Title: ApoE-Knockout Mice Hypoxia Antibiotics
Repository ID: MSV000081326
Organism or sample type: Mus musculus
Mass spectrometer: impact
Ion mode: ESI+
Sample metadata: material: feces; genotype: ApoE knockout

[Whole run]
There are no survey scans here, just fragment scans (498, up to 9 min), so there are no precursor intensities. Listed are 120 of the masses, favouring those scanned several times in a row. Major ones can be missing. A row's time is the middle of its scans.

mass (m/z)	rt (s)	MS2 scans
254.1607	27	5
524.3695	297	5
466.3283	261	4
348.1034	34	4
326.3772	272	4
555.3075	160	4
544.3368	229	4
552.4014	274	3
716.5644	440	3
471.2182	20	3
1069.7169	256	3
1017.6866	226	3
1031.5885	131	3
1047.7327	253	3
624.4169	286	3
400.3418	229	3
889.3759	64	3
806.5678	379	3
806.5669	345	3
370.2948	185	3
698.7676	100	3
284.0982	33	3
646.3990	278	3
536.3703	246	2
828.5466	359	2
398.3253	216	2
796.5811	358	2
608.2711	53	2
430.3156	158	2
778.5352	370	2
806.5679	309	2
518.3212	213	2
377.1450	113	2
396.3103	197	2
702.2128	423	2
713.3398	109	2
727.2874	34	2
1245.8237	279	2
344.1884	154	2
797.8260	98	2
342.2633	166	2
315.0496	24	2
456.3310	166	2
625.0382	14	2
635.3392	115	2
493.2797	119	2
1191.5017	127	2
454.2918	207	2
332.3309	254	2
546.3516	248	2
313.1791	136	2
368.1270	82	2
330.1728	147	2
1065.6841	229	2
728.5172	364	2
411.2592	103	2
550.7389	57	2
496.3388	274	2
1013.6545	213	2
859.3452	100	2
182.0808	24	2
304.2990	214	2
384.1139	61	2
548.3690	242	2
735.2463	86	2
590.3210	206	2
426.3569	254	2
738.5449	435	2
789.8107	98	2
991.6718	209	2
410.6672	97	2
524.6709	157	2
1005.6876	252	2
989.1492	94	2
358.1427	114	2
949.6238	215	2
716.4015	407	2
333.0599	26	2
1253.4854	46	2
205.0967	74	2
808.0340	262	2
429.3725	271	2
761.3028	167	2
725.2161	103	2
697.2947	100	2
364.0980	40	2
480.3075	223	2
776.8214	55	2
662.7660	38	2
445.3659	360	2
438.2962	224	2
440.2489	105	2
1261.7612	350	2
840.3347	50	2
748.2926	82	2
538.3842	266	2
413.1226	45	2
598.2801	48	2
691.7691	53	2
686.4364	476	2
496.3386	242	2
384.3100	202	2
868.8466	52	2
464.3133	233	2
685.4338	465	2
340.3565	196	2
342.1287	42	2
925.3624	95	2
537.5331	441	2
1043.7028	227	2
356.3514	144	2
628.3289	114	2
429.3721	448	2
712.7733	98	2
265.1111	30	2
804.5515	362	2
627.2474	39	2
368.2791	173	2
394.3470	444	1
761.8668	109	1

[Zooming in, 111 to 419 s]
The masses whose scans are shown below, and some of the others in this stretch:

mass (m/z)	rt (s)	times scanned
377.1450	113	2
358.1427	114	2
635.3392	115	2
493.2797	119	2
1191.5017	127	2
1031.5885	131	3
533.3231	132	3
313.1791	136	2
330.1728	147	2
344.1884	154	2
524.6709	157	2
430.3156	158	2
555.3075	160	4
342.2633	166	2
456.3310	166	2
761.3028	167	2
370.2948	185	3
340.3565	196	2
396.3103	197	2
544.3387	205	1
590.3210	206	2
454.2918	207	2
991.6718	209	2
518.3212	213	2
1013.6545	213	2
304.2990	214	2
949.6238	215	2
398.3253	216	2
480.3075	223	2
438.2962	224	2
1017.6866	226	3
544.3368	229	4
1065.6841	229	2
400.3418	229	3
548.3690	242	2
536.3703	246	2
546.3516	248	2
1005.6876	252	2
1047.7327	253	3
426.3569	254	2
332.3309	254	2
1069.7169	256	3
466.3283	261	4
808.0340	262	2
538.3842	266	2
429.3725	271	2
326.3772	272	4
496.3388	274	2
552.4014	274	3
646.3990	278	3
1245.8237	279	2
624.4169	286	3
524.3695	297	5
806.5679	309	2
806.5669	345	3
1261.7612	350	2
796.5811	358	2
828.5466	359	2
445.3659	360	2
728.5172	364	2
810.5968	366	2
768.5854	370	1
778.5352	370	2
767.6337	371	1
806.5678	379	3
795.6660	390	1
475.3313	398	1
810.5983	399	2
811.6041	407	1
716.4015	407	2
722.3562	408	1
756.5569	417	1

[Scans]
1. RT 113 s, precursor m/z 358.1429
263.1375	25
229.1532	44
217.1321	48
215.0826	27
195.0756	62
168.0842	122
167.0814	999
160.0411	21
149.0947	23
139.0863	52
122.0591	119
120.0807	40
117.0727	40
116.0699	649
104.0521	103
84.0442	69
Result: Likely formula C15H23N3O5S ([M+H]+, ion C15H24N3O5S+). (p = 0.84).
Possible structures (probability):
  CSCCC(NC(=O)C1CCC(=O)N1)C(=O)N1CCCC1C(=O)O as [M+H]+ (in silico): 20%
  Glu-Met-Pro, CSCCC(NC(=O)C(N)CCC(=O)O)C(=O)N1CCCC1C(=O)O as [M+H-H2O]+: 4%
  other: 76%
Peak formulas, by exact mass:
  84.0442 C4H6NO+
  104.0521 C4H10NS+
  116.0699 C5H10NO2+
  120.0807 C8H10N+
  122.0591 C7H8NO+
  139.0863 C7H11N2O+
  167.0814 C8H11N2O2+
  195.0756 C9H11N2O3+
  217.1321 C13H17N2O+
  229.1532 C11H21N2O3+

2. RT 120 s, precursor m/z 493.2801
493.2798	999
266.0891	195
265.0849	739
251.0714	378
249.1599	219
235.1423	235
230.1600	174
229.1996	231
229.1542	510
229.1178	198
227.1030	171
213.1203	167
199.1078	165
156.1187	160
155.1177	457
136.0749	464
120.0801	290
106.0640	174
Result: Ion formula probably C28H37N4O4+. (p = 0.69).
Possible structures for C28H36N4O4 [M+H]+ (probability):
  O=C1C2c3cc(ccc3OC2c2ccc(O)cc2)C2CC(O)=NCCCN1CCCCNCCCN2: 15%
  O=C1CC2NCCCNCCCCN(CCCN1)C(=O)C1c3c(cccc32)OC1c1ccc(O)cc1: 4%
  O=C1CC2NCCCNCCCCN(CCCN1)C(=O)C=Cc1ccc(O)c(c1)Oc1ccc2cc1: 4%
  other: 77%
Peak formulas, by exact mass:
  106.0640 C7H8N+
  120.0801 C8H10N+
  136.0749 C8H10NO+
  155.1177 C8H15N2O+
  199.1078 C9H15N2O3+
  227.1030 C10H15N2O4+
  229.1178 C10H17N2O4+
  229.1542 C11H21N2O3+
  235.1423 C13H19N2O2+
  249.1599 C14H21N2O2+
  265.0849 C17H13O3+
  493.2798 precursor

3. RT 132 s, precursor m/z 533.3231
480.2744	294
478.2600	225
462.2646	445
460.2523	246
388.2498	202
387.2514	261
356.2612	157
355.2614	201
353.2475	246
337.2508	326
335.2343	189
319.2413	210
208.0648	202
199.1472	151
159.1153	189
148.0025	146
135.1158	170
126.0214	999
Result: Likely formula C26H45NO7S ([M+NH4]+, ion C26H49N2O7S+). (p = 0.92).
Peak formulas, by exact mass:
  126.0214 C2H8NO3S+
  135.1158 C10H15+
  159.1153 C12H15+
  199.1472 C15H19+
  208.0648 C10H12N2OS+•
  355.2614 C24H35O2+
  356.2612 C20H38NO2S+
  387.2514 C24H35O4+
  388.2498 C20H38NO4S+
  462.2646 C26H40NO4S+
  480.2744 C26H42NO5S+

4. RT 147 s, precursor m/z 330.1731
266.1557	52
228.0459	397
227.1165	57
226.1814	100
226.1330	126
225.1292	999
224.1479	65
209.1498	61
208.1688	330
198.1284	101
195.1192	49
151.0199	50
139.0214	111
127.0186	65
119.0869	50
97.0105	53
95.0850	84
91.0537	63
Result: Ion formula probably C16H28NO4S+. This scan alone may not settle the call. (p = 0.75).
Peak formulas, by exact mass:
  91.0537 C7H7+
  95.0850 C7H11+
  97.0105 C5H5S+
  139.0214 C7H7OS+
  151.0199 C8H7OS+
  195.1192 C12H19S+
  208.1688 C13H22NO+
  225.1292 C13H21OS+
  266.1557 C15H24NOS+

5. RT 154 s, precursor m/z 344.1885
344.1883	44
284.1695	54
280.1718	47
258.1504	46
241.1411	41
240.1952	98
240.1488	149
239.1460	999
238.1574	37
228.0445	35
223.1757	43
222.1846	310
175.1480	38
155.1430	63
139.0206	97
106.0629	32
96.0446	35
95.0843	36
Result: Ion formula probably C17H30NO4S+. (p = 0.57).
Peak formulas, by exact mass:
  139.0206 C7H7OS+
  155.1430 C10H19O+
  222.1846 C14H24NO+
  239.1460 C14H23OS+
  240.1952 C14H26NO2+
  241.1411 C13H21O4+
  258.1504 C13H24NO2S+
  280.1718 C16H26NOS+
  344.1883 precursor

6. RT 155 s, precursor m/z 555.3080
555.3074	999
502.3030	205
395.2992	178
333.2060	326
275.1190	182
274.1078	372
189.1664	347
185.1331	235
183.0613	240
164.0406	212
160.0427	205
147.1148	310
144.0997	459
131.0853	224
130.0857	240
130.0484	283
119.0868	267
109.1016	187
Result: Ion formula probably C28H47N2O7S+. This scan alone may not settle the call. (p = 0.78).
Peak formulas, by exact mass:
  109.1016 C8H13+
  130.0484 C5H8NO3+
  130.0857 C6H12NO2+
  131.0853 C10H11+
  160.0427 C6H10NO2S+
  183.0613 C4H11N2O6+
  189.1664 C11H25S+
  274.1078 C12H20NO4S+
  275.1190 C15H19N2OS+
  395.2992 C20H43O7+
  555.3074 precursor

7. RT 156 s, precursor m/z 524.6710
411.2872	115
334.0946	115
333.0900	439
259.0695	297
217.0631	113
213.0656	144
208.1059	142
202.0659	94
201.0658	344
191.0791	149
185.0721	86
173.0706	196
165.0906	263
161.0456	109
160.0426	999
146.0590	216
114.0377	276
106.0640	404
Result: Fragments with one fitting formula: 106.0640 C7H8N+.

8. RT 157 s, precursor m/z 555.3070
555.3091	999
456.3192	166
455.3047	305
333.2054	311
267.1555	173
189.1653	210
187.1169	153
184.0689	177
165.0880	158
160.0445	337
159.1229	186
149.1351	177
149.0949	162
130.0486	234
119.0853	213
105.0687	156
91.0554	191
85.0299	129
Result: Ion formula probably C28H47N2O7S+. This scan alone may not settle the call. (p = 0.77).
Peak formulas, by exact mass:
  105.0687 C8H9+
  119.0853 C9H11+
  130.0486 C5H8NO3+
  149.0949 C10H13O+
  189.1653 C11H25S+
  333.2054 C20H29O4+
  455.3047 C25H45NO4S+•
  456.3192 C24H44N2O6+•

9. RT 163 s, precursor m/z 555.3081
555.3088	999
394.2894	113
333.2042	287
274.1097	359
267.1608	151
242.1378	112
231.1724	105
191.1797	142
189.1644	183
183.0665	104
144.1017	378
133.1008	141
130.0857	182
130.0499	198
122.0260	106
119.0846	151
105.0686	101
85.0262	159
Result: Ion formula probably C28H47N2O7S+. This scan alone may not settle the call. (p = 0.71).
Peak formulas, by exact mass:
  105.0686 C8H9+
  119.0846 C9H11+
  122.0260 C3H8NO2S+
  130.0499 C5H8NO3+
  130.0857 C6H12NO2+
  133.1008 C10H13+
  144.1017 C7H14NO2+
  183.0665 C12H9NO+•
  231.1724 C16H23O+
  242.1378 C12H20NO4+
  267.1608 C12H27O4S+
  274.1097 C12H20NO4S+
  333.2042 C20H29O4+
  555.3088 precursor

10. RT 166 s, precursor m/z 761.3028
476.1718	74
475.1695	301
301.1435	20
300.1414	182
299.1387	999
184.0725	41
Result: [M+H]+ of C39H44N4O12; a weak lead is Bilirubin glucuronide, C=CC1=C(C)C(=Cc2[nH]c(Cc3[nH]c(C=C4NC(=O)C(C)=C4C=C)c(C)c3CCC(=O)O)c(CCC(=O)OC3OC(C(=O)O)C(O)C(O)C3O)c2C)NC1=O or something close to it. (p = 0.53). Likely class: Tetrapyrroles and derivatives.
Possible structures for C39H44N4O12 [M+H]+ (probability):
  Bilirubin glucuronide, C=CC1=C(C)C(=Cc2[nH]c(Cc3[nH]c(C=C4NC(=O)C(C)=C4C=C)c(C)c3CCC(=O)O)c(CCC(=O)OC3OC(C(=O)O)C(O)C(O)C3O)c2C)NC1=O: 23%
  mono(glucosyluronic acid)bilirubin, C=CC1=C(C)C(=Cc2[nH]c(Cc3[nH]c(C=C4NC(=O)C(C)=C4C=C)c(C)c3CCC(=O)OC3OC(C(=O)O)C(O)C(O)C3O)c(CCC(=O)O)c2C)NC1=O: 21%
  C=CC1=C(C)C(=Cc2[nH]c(Cc3[nH]c(C=C4NC(=O)C(C)=C4C=C)c(C)c3CCC(=O)O)c(CCC(=O)OC3C(O)C(O)OC(C(=O)O)C3O)c2C)NC1=O: 3%
  C=CC1=C(C)C(=Cc2[nH]c(Cc3[nH]c(C=C4NC(=O)C(C)=C4C=C)c(C)c3CCC(=O)O)c(CCC(=O)OC3C(O)OC(C(=O)O)C(O)C3O)c2C)NC1=O: 3%
  other: 50%
Peak formulas, by exact mass:
  299.1387 C17H19N2O3+
  475.1695 C23H27N2O9+

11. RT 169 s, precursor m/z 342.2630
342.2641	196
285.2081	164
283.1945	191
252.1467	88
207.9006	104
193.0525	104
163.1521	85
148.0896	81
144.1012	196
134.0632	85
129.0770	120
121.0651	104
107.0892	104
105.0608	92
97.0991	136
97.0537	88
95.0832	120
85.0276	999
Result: Ion formula probably C19H36NO4+. (p = 0.87). Likely class: Fatty Acyls.
Peak formulas, by exact mass:
  85.0276 C4H5O2+
  121.0651 C8H9O+
  144.1012 C7H14NO2+
  342.2641 precursor

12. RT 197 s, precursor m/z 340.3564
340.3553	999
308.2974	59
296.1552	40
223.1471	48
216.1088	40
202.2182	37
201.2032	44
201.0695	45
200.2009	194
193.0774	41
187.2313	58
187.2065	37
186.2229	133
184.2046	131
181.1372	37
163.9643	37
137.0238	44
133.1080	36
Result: Ion formula probably C22H46NO+.

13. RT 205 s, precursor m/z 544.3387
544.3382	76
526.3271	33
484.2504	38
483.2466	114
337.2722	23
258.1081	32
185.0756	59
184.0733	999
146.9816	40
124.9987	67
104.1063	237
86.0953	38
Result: Probably LPC 20:4, C28H50NO7P, as [M+H]+. (p = 0.88).
Peak formulas, by exact mass:
  104.1063 C5H14NO+
  124.9987 C2H6O4P+
  184.0733 C5H15NO4P+
  544.3382 precursor

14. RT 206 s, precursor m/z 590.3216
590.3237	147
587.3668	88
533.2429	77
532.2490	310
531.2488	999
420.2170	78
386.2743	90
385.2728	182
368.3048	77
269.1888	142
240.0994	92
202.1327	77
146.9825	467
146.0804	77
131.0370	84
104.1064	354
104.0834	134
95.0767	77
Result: A weak lead: LPC 22:6, C30H50NO7P, [M+Na]+. This scan alone may not settle the call. (p = 0.58).
Peak formulas, by exact mass:
  104.1064 C5H14NO+
  146.0804 C6H12NO3+
  146.9825 C4H4O4P+
  269.1888 C19H25O+
  385.2728 C25H37O3+
  531.2488 C27H41NaO7P+
  590.3237 precursor

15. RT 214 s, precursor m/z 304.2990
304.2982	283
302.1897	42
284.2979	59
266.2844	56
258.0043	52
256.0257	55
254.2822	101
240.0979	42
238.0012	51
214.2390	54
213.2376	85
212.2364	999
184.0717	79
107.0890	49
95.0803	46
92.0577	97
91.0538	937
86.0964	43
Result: [M]+ of C21H38N; a weak lead is Benzododecinium, CCCCCCCCCCCC[N+](C)(C)Cc1ccccc1 or something close to it. This scan alone may not settle the call. (p = 0.54).
Peak formulas, by exact mass:
  86.0964 C5H12N+
  91.0538 C7H7+
  212.2364 C14H30N+
  254.2822 C17H36N+
  266.2844 C18H36N+
  304.2982 precursor

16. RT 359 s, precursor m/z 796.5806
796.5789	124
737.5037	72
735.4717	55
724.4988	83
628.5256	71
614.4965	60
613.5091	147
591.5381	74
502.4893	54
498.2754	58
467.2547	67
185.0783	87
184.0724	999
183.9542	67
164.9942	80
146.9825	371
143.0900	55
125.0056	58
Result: Ion formula probably C45H83NO8P+.
Peak formulas, by exact mass:
  146.9825 C4H4O4P+
  164.9942 C4H6O5P+
  184.0724 C5H15NO4P+
  467.2547 C25H40O6P+
  628.5256 C40H70NO4+
  737.5037 C42H74O8P+
  796.5789 precursor

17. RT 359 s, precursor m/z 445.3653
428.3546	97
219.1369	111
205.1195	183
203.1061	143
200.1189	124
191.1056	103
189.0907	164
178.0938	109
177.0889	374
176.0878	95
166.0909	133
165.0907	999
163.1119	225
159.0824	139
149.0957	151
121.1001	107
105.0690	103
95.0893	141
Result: Ion formula C29H49O3+; adduct and structure open. This scan alone may not settle the call. (p = 0.91).
Peak formulas, by exact mass:
  105.0690 C8H9+
  121.1001 C9H13+
  149.0957 C10H13O+
  163.1119 C11H15O+
  165.0907 C10H13O2+
  189.0907 C12H13O2+
  191.1056 C12H15O2+
  200.1189 C14H16O+•
  203.1061 C13H15O2+
  219.1369 C14H19O2+

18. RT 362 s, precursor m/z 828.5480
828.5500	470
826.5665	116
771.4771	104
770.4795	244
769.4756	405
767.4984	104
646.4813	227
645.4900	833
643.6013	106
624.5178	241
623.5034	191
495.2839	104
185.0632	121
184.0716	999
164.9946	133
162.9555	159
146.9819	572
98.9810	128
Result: Ion formula probably C46H80NNaO8P+. (p = 0.61).
Peak formulas, by exact mass:
  146.9819 C2H5NaO4P+
  643.6013 C43H79O3+
  767.4984 C44H73NaO7P+
  769.4756 C43H71NaO8P+
  770.4795 C43H72NaO8P+•
  828.5500 precursor

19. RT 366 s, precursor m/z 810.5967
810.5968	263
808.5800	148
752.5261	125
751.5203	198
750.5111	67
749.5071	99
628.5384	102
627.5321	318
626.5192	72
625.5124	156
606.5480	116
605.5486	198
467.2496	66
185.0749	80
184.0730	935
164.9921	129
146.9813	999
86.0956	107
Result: Ion formula C46H85NO8P+; adduct and structure open. This scan alone may not settle the call. (p = 0.97).
Peak formulas, by exact mass:
  86.0956 C5H12N+
  184.0730 C5H15NO4P+
  605.5486 C39H73O4+
  627.5321 C41H71O4+
  751.5203 C43H76O8P+
  810.5968 precursor

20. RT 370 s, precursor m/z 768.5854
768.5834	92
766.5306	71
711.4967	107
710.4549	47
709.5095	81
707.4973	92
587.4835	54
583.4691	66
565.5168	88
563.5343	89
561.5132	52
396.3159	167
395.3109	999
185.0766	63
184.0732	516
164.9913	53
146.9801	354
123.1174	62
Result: Ion formula probably C44H83NO7P+. This scan alone may not settle the call.

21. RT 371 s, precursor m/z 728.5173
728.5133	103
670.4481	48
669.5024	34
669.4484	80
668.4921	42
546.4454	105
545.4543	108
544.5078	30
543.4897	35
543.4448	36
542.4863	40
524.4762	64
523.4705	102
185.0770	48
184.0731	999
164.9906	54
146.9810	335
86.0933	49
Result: Ion formula probably C38H76NNaO8P+. (p = 0.87).
Peak formulas, by exact mass:
  146.9810 C2H5NaO4P+
  164.9906 C2H7NaO5P+
  523.4705 C33H63O4+
  546.4454 C32H61NNaO4+
  668.4921 C36H72NNaO6P+
  728.5133 precursor

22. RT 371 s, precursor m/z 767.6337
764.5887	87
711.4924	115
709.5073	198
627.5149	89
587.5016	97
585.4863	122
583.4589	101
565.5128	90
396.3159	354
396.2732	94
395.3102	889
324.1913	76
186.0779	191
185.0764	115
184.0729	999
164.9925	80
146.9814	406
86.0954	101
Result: Fragments with one fitting formula: 86.0954 C5H12N+.

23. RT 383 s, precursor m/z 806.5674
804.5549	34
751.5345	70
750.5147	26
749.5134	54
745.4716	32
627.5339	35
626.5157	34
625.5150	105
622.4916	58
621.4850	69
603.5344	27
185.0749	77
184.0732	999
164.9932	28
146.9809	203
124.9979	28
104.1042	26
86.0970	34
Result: Likely formula C46H80NO8P ([M+H]+, ion C46H81NO8P+). (p = 0.89). Likely class: Glycerophospholipids.
Peak formulas, by exact mass:
  184.0732 C5H15NO4P+

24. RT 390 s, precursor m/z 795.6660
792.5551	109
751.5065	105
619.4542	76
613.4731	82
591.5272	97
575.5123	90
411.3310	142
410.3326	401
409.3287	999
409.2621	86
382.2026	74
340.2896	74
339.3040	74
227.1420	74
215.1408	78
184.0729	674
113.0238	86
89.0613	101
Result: No confident match or formula.

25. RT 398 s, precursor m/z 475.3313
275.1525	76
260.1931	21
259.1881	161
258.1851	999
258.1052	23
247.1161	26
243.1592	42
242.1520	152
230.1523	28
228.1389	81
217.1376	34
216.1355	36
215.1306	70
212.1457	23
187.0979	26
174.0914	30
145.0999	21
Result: Ion formula probably C31H43N2O2+. This scan alone may not settle the call. (p = 0.74).
Peak formulas, by exact mass:
  242.1520 C16H20NO+
  258.1851 C17H24NO+
  275.1525 C19H19N2+

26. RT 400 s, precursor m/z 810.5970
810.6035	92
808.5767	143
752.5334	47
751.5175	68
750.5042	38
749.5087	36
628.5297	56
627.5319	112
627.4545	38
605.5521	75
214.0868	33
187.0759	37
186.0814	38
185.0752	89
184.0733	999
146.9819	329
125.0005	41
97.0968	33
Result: Probably PC 38:4, C46H84NO8P, as [M+H]+. (p = 0.86).
Peak formulas, by exact mass:
  184.0733 C5H15NO4P+
  627.5319 C41H71O4+
  628.5297 C40H70NO4+
  810.6035 precursor

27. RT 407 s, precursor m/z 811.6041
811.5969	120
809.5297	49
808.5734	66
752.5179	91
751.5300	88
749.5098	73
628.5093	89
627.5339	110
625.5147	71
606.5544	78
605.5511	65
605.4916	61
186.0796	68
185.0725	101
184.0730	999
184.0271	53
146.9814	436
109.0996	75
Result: Probably PC 38:4, C46H84NO8P, as [M+H]+. The selected precursor is its M+1 isotope peak. (p = 0.70)

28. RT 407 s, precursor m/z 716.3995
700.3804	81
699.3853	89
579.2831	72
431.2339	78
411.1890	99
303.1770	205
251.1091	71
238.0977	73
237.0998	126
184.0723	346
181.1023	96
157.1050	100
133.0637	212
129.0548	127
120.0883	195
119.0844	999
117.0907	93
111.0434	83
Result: Fragments with one fitting formula: 129.0548 C6H9O3+, 119.0844 C9H11+, 117.0907 C6H13O2+.

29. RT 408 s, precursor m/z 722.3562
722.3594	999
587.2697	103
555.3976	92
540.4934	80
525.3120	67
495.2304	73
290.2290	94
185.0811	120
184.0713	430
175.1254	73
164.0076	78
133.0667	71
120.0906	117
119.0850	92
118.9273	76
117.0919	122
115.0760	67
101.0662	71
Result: Fragments with one fitting formula: 119.0850 C9H11+.

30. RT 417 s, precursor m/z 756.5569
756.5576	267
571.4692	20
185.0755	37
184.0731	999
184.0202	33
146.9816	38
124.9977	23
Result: Likely formula C42H78NO8P ([M+H]+, ion C42H79NO8P+). (p = 0.87). Likely class: Glycerophospholipids. This scan alone may not settle the call.
Peak formulas, by exact mass:
  184.0731 C5H15NO4P+
  756.5576 precursor

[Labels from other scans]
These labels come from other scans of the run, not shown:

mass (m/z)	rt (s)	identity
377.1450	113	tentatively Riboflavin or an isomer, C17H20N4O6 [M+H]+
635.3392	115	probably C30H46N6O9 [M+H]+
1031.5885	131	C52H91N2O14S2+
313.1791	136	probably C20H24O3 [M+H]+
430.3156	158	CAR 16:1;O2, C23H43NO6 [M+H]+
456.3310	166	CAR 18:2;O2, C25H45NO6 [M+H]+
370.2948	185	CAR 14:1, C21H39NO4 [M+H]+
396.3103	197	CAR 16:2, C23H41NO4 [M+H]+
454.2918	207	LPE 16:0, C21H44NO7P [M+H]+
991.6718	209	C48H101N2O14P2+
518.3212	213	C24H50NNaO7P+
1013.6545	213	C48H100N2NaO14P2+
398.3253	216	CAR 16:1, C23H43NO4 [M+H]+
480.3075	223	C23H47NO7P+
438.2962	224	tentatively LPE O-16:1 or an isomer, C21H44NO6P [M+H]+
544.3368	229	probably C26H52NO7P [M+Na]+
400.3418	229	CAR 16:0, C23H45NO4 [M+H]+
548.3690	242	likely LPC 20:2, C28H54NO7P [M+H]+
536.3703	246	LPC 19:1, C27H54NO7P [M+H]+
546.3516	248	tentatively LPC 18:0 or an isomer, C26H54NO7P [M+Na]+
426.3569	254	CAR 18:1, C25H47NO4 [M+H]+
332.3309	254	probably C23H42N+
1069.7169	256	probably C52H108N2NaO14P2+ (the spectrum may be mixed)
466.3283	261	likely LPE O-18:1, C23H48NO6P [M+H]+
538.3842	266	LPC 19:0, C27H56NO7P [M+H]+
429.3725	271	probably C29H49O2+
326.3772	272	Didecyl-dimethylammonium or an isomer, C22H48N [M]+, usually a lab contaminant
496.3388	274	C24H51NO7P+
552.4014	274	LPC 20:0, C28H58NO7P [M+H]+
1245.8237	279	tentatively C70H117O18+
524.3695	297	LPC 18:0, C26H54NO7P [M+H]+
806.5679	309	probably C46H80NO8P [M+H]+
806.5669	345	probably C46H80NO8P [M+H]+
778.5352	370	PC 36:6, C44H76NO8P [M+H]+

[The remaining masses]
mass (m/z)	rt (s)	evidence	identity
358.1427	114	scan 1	probably C15H23N3O5S [M+H]+
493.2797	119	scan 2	tentatively C28H37N4O4+
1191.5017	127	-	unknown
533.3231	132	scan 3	probably C26H45NO7S [M+NH4]+
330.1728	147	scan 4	tentatively C16H28NO4S+
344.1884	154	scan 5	tentatively C17H30NO4S+
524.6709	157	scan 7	unknown
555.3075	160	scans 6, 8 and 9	tentatively C28H47N2O7S+
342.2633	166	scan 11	tentatively C19H36NO4+
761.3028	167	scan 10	tentatively Bilirubin glucuronide or an isomer, C39H44N4O12 [M+H]+
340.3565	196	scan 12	tentatively C22H46NO+
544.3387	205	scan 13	likely LPC 20:4, C28H50NO7P [M+H]+
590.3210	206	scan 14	tentatively LPC 22:6, C30H50NO7P [M+Na]+
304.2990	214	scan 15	tentatively Benzododecinium or an isomer, C21H38N [M]+, usually a lab contaminant
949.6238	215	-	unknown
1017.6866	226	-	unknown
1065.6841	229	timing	probably [2M+Na]+ of the molecule that gives 544.3368 (C26H52NO7P)
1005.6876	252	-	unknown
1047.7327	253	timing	probably [2M+H]+ of the molecule that gives 546.3516 (tentatively LPC 18:0 or an isomer)
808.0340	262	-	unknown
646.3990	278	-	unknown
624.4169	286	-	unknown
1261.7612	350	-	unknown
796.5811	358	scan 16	tentatively C45H83NO8P+
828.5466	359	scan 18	tentatively C46H80NNaO8P+
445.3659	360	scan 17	probably C29H49O3+
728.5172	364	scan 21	tentatively C38H76NNaO8P+
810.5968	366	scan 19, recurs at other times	probably C46H85NO8P+ (perhaps background, or a peak's tail)
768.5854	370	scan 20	tentatively C44H83NO7P+
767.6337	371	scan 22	unknown
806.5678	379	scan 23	probably C46H80NO8P [M+H]+
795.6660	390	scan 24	unknown
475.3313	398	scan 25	tentatively C31H43N2O2+
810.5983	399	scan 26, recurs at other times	likely PC 38:4, C46H84NO8P [M+H]+ (perhaps background, or a peak's tail)
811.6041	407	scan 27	perhaps an isotope peak of C46H85NO8P+
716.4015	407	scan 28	unknown
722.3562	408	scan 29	unknown
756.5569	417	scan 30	probably C42H78NO8P [M+H]+

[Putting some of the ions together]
- At 229 s, 2 masses probably come from one molecule, C26H52NO7P: 544.3368 [M+Na]+ and 1065.6841 [2M+Na]+.
- At 248 s, 2 masses probably come from one molecule, tentatively LPC 18:0 or an isomer (C26H54NO7P): 546.3516 [M+Na]+ and 1047.7327 [2M+H]+.